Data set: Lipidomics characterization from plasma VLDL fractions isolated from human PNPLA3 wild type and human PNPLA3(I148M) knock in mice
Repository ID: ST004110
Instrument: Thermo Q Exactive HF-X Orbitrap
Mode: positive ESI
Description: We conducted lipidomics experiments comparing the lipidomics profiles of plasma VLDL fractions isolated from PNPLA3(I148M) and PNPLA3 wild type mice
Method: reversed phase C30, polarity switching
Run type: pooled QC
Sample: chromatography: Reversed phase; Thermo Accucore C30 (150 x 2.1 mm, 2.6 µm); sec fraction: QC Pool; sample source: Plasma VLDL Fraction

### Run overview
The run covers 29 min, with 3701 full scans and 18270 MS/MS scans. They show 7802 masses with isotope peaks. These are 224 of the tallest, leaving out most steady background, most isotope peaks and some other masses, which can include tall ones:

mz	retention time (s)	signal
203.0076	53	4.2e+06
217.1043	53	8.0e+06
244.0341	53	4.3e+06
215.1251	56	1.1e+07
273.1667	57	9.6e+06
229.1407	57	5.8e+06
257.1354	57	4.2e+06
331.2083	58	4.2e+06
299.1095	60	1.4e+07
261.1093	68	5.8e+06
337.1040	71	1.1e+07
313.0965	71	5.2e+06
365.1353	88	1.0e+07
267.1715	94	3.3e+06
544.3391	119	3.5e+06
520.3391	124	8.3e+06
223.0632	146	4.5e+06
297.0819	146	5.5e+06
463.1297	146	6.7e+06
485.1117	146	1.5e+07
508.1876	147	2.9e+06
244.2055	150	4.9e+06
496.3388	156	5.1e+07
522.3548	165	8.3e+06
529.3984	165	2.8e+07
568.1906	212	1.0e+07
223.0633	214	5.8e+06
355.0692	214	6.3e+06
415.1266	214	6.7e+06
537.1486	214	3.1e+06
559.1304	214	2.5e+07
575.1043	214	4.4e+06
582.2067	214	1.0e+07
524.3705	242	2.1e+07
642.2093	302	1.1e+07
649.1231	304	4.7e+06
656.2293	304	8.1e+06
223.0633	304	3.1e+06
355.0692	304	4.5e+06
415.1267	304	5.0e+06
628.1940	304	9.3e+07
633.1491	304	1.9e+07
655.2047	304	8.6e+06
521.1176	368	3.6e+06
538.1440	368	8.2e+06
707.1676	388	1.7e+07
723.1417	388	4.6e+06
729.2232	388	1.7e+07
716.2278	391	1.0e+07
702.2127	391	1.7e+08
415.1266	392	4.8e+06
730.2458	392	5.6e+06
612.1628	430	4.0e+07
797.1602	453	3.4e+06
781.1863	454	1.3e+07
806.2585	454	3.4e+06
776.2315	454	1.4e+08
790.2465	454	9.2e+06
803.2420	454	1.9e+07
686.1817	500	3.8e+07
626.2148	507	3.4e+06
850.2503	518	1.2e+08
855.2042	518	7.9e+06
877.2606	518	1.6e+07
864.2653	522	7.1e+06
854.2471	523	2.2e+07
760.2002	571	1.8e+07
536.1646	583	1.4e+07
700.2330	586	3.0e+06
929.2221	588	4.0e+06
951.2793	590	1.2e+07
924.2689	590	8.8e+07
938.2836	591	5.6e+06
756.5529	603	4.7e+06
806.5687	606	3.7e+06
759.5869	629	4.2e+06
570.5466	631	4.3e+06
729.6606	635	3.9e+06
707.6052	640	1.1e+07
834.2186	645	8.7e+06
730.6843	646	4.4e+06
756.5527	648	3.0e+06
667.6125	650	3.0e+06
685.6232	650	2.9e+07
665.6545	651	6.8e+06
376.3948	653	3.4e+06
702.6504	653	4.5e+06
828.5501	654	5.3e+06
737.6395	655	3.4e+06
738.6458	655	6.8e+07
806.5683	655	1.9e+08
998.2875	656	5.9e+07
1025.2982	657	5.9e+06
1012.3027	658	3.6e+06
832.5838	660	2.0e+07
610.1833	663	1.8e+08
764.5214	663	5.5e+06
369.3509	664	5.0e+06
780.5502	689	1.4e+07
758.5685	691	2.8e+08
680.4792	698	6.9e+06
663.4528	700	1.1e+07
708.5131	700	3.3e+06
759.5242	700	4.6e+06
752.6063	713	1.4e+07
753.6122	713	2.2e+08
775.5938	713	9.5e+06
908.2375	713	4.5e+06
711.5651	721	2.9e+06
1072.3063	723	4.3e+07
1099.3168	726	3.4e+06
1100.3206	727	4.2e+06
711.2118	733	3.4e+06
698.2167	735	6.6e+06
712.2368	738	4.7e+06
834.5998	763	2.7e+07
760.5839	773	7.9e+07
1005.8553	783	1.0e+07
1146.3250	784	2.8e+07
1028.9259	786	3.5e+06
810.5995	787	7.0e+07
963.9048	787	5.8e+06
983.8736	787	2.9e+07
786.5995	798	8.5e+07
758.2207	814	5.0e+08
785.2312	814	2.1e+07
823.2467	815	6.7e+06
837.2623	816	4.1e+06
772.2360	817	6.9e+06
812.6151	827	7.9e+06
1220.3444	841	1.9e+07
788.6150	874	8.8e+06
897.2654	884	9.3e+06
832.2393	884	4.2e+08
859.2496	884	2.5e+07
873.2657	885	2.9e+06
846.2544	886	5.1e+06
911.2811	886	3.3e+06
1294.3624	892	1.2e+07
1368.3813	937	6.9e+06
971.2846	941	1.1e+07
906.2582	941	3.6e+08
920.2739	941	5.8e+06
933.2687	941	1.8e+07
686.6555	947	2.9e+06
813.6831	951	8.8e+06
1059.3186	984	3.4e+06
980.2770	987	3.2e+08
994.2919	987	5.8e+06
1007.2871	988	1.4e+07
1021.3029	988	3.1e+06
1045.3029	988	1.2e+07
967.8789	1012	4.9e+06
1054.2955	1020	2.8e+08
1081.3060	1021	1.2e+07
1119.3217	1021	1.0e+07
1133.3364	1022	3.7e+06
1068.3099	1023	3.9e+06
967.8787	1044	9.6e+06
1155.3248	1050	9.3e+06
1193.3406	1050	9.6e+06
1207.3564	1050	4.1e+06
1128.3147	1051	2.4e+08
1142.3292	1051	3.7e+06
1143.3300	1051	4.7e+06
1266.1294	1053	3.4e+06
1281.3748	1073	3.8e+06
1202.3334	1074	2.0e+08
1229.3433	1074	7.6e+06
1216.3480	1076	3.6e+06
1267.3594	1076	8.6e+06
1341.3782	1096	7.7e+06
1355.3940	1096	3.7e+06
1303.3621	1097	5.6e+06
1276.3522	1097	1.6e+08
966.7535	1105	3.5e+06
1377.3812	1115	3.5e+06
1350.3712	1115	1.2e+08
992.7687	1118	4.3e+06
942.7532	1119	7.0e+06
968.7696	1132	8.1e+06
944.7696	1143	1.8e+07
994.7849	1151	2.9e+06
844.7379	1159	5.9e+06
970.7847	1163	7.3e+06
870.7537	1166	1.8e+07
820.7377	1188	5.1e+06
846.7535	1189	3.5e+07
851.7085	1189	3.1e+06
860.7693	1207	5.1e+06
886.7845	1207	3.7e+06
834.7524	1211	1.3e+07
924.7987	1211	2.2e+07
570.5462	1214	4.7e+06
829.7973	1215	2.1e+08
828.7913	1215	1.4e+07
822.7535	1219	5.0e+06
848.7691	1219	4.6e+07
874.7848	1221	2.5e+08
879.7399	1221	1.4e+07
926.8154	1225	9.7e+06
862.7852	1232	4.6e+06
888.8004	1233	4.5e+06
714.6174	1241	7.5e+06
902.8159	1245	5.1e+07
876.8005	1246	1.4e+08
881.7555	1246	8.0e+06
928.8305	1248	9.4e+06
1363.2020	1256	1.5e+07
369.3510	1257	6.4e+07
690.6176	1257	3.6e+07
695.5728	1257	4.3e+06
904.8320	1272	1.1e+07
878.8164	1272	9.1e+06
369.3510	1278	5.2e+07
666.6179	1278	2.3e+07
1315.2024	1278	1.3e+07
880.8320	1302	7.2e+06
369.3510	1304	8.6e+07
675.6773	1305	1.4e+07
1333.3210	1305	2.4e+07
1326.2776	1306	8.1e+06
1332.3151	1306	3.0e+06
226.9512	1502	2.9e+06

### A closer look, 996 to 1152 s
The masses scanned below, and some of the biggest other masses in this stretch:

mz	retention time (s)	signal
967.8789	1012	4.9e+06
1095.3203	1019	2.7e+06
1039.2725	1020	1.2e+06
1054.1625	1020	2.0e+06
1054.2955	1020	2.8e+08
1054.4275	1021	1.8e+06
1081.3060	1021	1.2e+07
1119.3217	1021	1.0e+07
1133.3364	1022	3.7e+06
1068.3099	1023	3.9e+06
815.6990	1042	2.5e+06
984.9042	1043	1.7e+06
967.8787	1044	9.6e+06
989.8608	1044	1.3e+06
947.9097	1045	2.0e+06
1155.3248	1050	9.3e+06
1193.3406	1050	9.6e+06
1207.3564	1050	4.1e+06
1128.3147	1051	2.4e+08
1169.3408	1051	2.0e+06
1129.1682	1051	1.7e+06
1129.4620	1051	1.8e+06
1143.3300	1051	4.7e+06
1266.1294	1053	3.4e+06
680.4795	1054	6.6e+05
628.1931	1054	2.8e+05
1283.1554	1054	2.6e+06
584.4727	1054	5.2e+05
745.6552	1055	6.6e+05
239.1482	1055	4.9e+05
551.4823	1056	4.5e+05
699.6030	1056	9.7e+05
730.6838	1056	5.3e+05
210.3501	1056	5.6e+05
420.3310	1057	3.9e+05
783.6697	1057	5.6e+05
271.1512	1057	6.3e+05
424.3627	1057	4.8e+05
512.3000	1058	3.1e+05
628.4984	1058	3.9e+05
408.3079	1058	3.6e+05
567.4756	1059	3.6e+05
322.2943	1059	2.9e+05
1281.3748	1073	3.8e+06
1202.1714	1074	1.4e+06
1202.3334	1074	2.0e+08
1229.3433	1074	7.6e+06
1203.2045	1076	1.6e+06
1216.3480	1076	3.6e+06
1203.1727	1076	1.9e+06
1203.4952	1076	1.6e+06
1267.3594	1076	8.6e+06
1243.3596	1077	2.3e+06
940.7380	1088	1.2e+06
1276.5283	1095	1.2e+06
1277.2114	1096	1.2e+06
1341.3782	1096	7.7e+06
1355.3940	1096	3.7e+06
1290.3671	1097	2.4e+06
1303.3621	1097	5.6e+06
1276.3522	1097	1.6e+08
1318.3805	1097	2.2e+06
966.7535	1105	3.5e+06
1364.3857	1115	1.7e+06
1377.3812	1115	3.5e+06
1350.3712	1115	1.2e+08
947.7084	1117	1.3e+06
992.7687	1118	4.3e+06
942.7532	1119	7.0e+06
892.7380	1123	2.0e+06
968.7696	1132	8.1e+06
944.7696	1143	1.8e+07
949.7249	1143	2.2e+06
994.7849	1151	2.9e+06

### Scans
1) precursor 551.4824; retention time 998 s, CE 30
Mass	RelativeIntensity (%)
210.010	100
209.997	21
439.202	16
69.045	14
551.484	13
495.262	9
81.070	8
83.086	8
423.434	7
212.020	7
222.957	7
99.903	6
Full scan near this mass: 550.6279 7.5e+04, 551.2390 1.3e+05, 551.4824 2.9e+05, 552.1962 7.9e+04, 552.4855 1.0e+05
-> Fragments with one fitting formula: 83.086 C6H11+, 81.070 C6H9+, 69.045 C3H5N2+.

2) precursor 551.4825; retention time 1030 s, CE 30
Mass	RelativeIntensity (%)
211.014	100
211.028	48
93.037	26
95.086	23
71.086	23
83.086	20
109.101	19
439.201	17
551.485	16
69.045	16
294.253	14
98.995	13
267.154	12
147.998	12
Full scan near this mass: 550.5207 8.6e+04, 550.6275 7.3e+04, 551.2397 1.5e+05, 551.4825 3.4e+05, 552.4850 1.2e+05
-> Fragments with one fitting formula: 109.101 C8H13+, 95.086 C7H11+, 83.086 C6H11+, 69.045 C3H5N2+.

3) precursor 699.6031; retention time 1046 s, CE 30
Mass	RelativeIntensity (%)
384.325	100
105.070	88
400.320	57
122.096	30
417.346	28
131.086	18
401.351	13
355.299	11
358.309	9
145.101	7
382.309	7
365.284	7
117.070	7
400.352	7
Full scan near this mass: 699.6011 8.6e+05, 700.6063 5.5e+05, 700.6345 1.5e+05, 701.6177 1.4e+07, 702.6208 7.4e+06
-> Ion formula probably C44H79N2O4+. Confidence 0.64.
Peak formulas, by exact mass:
  400.320 = C26H42NO2+
  384.325 = C26H42NO+
  365.284 = C26H37O+
  355.299 = C25H39O+
  145.101 = C11H13+
  131.086 = C10H11+
  122.096 = C8H12N+
  117.070 = C9H9+
  105.070 = C8H9+
Ranked candidates for C44H78N2O4 [M+H]+:
  CCCCCCC(O)CC=CCCCCCCCC(=O)NCc1cccc(CNC(=O)CCCCCCCCCCC(O)CCCCCC)c1 (in silico): 15%
  other: 85%

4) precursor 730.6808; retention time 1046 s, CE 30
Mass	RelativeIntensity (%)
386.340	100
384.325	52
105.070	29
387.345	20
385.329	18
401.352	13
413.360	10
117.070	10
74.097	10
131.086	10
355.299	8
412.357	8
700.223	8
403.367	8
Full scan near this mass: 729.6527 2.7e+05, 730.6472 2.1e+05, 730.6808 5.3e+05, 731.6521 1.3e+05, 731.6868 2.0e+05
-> Fragments with one fitting formula: 131.086 C10H11+, 117.070 C9H9+, 105.070 C8H9+, 74.097 C4H12N+.

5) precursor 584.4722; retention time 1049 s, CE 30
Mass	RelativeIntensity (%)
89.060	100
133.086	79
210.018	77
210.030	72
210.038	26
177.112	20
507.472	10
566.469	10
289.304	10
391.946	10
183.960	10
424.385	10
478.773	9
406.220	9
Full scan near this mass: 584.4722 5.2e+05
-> Ion formula probably C30H66NO9+. This spectrum alone may not be enough to confirm it. Confidence 0.59.
Peak formulas, by exact mass:
  177.112 = C8H17O4+
  133.086 = C6H13O3+
  89.060 = C4H9O2+
Ranked candidates for C30H62O9 [M+NH4]+:
  CCCCCCCCCCCCCCOCCOCCOCCOCCOCCOCCOCCOCCO: 26%
  other: 74%

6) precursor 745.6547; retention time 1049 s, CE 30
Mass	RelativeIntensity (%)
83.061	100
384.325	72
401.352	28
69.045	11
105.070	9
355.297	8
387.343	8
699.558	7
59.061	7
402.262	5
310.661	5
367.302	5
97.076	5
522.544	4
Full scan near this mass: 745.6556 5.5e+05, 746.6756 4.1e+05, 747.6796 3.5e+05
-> Fragments with one fitting formula: 105.070 C8H9+, 83.061 C4H7N2+, 69.045 C3H5N2+.

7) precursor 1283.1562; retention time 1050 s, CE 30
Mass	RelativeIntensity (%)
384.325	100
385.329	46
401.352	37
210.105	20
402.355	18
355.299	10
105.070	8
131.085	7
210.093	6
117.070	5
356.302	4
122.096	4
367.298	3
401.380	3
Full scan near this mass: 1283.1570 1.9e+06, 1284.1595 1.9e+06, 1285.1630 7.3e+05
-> Fragments with one fitting formula: 131.085 C10H11+, 117.070 C9H9+, 105.070 C8H9+.

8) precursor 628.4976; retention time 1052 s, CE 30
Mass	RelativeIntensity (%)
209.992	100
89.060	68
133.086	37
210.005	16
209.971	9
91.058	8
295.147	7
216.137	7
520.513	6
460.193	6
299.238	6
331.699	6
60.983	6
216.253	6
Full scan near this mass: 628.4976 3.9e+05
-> Fragments with one fitting formula: 133.086 C6H13O3+, 89.060 C4H9O2+. Possible markers: 133.086 (polyethylene glycol unit), 89.060 (polyethylene glycol unit).

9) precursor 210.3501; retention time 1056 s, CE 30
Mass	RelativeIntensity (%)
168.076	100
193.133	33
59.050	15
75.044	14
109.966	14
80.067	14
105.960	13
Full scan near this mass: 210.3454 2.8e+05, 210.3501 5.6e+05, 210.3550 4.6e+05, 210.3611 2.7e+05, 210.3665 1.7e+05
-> Unassigned. The spectrum may be mixed.

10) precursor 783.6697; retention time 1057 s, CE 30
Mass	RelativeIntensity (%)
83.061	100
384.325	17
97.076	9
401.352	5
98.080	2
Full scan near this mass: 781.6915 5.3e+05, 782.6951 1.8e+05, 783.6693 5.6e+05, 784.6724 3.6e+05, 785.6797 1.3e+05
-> Fragments with one fitting formula: 97.076 C5H9N2+, 83.061 C4H7N2+.

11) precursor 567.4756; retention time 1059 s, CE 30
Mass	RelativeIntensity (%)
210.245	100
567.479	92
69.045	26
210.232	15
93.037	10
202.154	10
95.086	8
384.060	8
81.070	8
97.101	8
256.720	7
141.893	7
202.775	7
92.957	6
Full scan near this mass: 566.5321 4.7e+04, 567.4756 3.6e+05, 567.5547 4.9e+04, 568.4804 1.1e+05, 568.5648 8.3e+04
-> Fragments with one fitting formula: 97.101 C7H13+, 95.086 C7H11+, 81.070 C6H9+, 69.045 C3H5N2+.

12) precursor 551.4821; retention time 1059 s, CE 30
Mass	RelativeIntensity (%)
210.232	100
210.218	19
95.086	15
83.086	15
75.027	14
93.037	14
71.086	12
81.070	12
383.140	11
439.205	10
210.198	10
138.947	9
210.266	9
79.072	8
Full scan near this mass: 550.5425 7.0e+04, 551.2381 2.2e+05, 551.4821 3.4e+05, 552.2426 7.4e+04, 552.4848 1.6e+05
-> Fragments with one fitting formula: 95.086 C7H11+, 83.086 C6H11+, 81.070 C6H9+, 71.086 C5H11+.

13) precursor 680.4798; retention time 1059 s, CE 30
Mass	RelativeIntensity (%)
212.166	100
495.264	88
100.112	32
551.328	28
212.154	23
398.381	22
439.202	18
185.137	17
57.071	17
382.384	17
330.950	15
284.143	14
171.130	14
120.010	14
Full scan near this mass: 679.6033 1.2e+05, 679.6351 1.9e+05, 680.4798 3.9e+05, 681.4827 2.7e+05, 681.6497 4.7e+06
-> Ion formula probably C42H67NO4P+. Another ion of the same compound would help confirm this.

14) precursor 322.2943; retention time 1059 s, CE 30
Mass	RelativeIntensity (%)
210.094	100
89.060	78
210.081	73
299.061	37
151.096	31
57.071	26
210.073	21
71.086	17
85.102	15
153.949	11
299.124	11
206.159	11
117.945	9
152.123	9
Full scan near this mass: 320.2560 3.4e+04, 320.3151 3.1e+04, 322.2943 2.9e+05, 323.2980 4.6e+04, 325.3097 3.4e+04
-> C17H40NO4+; most likely C17H36O4 as [M+NH4]+. No structure assigned. Some main peaks are unassigned, so the spectrum may be mixed.

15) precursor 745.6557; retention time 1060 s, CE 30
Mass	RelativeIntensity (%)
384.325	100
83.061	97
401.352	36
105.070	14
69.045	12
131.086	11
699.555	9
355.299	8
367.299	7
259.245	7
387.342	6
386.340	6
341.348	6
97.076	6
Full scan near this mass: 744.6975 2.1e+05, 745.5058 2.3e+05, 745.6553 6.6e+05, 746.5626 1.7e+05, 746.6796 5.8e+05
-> Fragments with one fitting formula: 131.086 C10H11+, 105.070 C8H9+, 97.076 C5H9N2+, 83.061 C4H7N2+, 69.045 C3H5N2+.

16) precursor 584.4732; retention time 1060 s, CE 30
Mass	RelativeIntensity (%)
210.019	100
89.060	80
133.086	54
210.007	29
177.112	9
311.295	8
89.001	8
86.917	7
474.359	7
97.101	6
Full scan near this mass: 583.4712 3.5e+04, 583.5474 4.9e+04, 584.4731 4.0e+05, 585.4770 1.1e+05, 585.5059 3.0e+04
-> Ion formula probably C30H66NO9+. Confidence 0.69.
Peak formulas, by exact mass:
  311.295 = C20H39O2+
  177.112 = C8H17O4+
  133.086 = C6H13O3+
  97.101 = C7H13+
  89.060 = C4H9O2+

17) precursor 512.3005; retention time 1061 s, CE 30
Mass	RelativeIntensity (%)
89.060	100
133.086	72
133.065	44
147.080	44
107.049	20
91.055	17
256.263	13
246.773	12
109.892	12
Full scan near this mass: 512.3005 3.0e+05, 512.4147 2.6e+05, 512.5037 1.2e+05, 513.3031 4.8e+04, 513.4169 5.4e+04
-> Tentative formulas, best first: C30H42NO6+, score 0.68. Assuming C30H42NO6+: peaks explained: 256.263 C16H34NO+, 147.080 C10H11O+, 133.065 C9H9O+, 107.049 C7H7O+, 91.055 C7H7+. The spectrum may be mixed.

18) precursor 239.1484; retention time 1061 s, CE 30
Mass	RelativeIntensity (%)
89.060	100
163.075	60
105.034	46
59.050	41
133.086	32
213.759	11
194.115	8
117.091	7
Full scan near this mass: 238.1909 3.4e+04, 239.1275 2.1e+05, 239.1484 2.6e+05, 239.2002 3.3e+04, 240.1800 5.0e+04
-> Composition C10H23O6+; not identified further. May be an in-source fragment. Confidence 0.97.
Peak formulas, by exact mass:
  133.086 = C6H13O3+
  117.091 = C6H13O2+
  105.034 = C7H5O+
  89.060 = C4H9O2+
  59.050 = C3H7O+

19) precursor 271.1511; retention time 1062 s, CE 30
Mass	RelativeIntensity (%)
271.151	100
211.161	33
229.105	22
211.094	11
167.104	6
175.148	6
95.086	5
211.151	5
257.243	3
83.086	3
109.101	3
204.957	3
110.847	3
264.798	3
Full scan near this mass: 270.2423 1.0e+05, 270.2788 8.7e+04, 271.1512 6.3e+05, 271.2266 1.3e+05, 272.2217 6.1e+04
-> Ion formula probably C10H19N6O3+. This spectrum alone may not be enough to confirm it. Confidence 0.75.
Peak formulas, by exact mass:
  271.151 = precursor
  229.105 = C7H13N6O3+ (loss of C3H6)
  211.094 = C7H11N6O2+ (loss of C3H8O)
  167.104 = C6H11N6+
  83.086 = C6H11+

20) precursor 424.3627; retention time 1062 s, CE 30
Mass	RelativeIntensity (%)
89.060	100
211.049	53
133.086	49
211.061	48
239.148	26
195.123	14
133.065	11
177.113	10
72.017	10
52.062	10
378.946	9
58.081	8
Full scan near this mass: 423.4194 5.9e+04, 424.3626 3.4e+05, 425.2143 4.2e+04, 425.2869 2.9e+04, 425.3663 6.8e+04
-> [M+NH4]+ of C22H46O6; probably Laureth-5, CCCCCCCCCCCCOCCOCCOCCOCCOCCO or a near isomer. Confidence 0.79.
Peak formulas, by exact mass:
  195.123 = C8H19O5+
  133.065 = C9H9O+
Ranked candidates for C22H46O6 [M+NH4]+:
  Laureth-5, CCCCCCCCCCCCOCCOCCOCCOCCOCCO: 29%
  other: 71%

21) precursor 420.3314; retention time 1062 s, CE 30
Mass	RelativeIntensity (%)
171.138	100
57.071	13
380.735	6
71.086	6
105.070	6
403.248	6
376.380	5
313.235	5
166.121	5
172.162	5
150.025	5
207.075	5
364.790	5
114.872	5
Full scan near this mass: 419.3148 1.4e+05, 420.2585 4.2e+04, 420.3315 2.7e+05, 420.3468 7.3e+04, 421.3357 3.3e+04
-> Tentative formulas, best first: C22H46NO6+, score 0.29. Fragments with one fitting formula: 171.138 C10H19O2+, 105.070 C8H9+, 71.086 C5H11+.

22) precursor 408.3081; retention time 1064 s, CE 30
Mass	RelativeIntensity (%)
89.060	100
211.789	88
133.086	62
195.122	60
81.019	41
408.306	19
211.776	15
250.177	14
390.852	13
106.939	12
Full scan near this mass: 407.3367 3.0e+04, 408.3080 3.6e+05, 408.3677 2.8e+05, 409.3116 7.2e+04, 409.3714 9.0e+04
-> Fragments with one fitting formula: 133.086 C6H13O3+, 89.060 C4H9O2+. Possible markers: 133.086 (polyethylene glycol unit), 89.060 (polyethylene glycol unit).

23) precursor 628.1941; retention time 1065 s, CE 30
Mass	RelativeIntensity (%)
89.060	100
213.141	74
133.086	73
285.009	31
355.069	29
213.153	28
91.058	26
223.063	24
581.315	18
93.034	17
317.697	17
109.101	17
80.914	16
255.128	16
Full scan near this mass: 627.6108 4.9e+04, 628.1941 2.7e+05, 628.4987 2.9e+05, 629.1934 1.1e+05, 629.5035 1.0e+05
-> Fragments with one fitting formula: 133.086 C6H13O3+, 109.101 C8H13+, 89.060 C4H9O2+. Possible markers: 133.086 (polyethylene glycol unit), 89.060 (polyethylene glycol unit). The spectrum may be mixed.

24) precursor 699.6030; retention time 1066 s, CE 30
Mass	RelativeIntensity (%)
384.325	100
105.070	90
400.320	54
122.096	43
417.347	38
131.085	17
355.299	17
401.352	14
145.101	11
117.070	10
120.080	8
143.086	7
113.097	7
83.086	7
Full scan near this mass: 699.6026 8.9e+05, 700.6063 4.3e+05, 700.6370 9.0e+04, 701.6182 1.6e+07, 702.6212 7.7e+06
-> Ion formula probably C44H79N2O4+. Confidence 0.64.
Peak formulas, by exact mass:
  401.352 = C26H45N2O+
  355.299 = C25H39O+
  145.101 = C11H13+
  143.086 = C11H11+
  131.085 = C10H11+
  122.096 = C8H12N+
  120.080 = C8H10N+
  117.070 = C9H9+
  113.097 = C7H13O+
  105.070 = C8H9+
  83.086 = C6H11+
Ranked candidates for C44H78N2O4 [M+H]+:
  CCCCCCC(O)CC=CCCCCCCCC(=O)NCc1cccc(CNC(=O)CCCCCCCCCCC(O)CCCCCC)c1 (in silico): 15%
  other: 85%

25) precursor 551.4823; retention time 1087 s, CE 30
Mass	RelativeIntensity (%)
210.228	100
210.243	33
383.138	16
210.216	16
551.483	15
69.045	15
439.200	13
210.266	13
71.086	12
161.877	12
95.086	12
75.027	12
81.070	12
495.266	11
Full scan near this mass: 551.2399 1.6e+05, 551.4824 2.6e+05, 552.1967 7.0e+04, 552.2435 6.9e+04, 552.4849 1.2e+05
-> Fragments with one fitting formula: 95.086 C7H11+, 81.070 C6H9+, 71.086 C5H11+.

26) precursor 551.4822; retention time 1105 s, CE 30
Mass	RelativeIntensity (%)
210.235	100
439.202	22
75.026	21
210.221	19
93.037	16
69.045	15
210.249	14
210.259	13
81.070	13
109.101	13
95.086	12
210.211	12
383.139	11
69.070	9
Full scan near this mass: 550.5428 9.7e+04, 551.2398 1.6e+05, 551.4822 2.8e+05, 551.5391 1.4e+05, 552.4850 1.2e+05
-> Tentative formulas, best first: C38H63O2+, score 0.60. Assuming C38H63O2+: peaks explained: 109.101 C8H13+, 95.086 C7H11+, 81.070 C6H9+, 69.070 C5H9+. The spectrum may be mixed.

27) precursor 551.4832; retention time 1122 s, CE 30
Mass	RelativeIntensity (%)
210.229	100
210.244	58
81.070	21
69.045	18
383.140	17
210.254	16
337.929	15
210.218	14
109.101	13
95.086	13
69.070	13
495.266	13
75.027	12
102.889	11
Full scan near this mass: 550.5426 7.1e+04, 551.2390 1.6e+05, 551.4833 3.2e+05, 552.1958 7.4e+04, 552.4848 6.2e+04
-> Fragments with one fitting formula: 109.101 C8H13+, 95.086 C7H11+, 81.070 C6H9+, 69.070 C5H9+, 69.045 C3H5N2+.

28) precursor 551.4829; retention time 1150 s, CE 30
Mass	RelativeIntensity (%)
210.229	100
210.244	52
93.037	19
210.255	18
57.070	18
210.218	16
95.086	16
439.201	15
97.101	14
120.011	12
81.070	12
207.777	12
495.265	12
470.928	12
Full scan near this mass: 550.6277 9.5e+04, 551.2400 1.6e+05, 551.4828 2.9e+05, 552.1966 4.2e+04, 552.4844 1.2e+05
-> Fragments with one fitting formula: 97.101 C7H13+, 95.086 C7H11+, 81.070 C6H9+.

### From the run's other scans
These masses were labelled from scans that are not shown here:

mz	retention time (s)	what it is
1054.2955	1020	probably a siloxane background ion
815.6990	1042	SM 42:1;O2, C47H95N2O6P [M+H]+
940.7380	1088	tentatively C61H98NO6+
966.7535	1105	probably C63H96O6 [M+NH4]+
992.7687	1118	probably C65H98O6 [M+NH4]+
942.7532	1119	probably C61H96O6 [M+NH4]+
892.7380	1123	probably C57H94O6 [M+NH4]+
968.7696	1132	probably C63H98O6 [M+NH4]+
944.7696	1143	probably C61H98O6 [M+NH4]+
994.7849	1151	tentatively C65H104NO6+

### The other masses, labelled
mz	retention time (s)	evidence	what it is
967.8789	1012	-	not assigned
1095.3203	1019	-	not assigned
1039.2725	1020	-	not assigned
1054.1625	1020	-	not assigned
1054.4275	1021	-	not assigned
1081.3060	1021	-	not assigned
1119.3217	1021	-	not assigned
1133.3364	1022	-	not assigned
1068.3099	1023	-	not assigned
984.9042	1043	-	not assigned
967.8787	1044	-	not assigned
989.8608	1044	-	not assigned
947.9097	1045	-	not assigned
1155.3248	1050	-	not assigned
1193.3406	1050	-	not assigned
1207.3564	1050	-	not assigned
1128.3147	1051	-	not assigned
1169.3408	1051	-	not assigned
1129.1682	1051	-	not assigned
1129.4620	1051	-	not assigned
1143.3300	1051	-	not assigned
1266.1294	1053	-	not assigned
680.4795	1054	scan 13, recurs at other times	tentatively C42H67NO4P+ (perhaps background, or a peak's tail)
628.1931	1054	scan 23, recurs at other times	not assigned (perhaps background, or a peak's tail)
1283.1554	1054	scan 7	not assigned
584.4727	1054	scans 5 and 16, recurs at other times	tentatively C30H66NO9+ (perhaps background, or a peak's tail)
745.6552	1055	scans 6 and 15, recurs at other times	not assigned (perhaps background, or a peak's tail)
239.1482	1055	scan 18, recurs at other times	C10H23O6+ (perhaps background, or a peak's tail)
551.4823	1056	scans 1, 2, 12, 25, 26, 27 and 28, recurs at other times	not assigned (perhaps background, or a peak's tail)
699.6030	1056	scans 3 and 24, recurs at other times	tentatively C44H79N2O4+ (perhaps background, or a peak's tail)
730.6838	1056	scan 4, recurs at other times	not assigned (perhaps background, or a peak's tail)
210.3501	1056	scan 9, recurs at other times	not assigned (perhaps background, or a peak's tail)
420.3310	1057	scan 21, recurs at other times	not assigned (perhaps background, or a peak's tail)
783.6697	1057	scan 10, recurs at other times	not assigned (perhaps background, or a peak's tail)
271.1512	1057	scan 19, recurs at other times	tentatively C10H19N6O3+ (perhaps background, or a peak's tail)
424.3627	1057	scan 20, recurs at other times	likely Laureth-5 or an isomer, C22H46O6 [M+NH4]+, usually a lab contaminant (perhaps background, or a peak's tail)
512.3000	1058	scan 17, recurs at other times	not assigned (perhaps background, or a peak's tail)
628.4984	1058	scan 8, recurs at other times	not assigned (perhaps background, or a peak's tail)
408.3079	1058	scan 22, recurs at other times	not assigned (perhaps background, or a peak's tail)
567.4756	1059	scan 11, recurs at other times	not assigned (perhaps background, or a peak's tail)
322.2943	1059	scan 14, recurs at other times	probably C17H36O4 [M+NH4]+ (the spectrum may be mixed) (perhaps background, or a peak's tail)
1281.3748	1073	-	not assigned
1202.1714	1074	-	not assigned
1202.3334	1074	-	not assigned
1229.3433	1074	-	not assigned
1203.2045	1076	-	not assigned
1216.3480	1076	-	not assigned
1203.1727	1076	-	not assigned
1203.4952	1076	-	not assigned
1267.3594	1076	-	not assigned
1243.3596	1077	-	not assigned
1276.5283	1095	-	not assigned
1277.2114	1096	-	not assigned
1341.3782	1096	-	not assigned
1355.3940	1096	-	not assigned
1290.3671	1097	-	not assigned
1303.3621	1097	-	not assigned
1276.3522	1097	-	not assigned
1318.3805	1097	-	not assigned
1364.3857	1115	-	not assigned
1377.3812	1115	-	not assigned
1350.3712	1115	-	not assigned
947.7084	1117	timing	probably [M+Na]+ of the molecule that gives 942.7532 (C61H96O6)
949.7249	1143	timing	probably [M+Na]+ of the molecule that gives 944.7696 (C61H98O6)

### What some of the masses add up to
- At 1119 s, 2 masses probably come from one molecule, C61H96O6: 942.7532 [M+NH4]+ and 947.7084 [M+Na]+.
- At 1143 s, 2 masses probably come from one molecule, C61H98O6: 944.7696 [M+NH4]+ and 949.7249 [M+Na]+.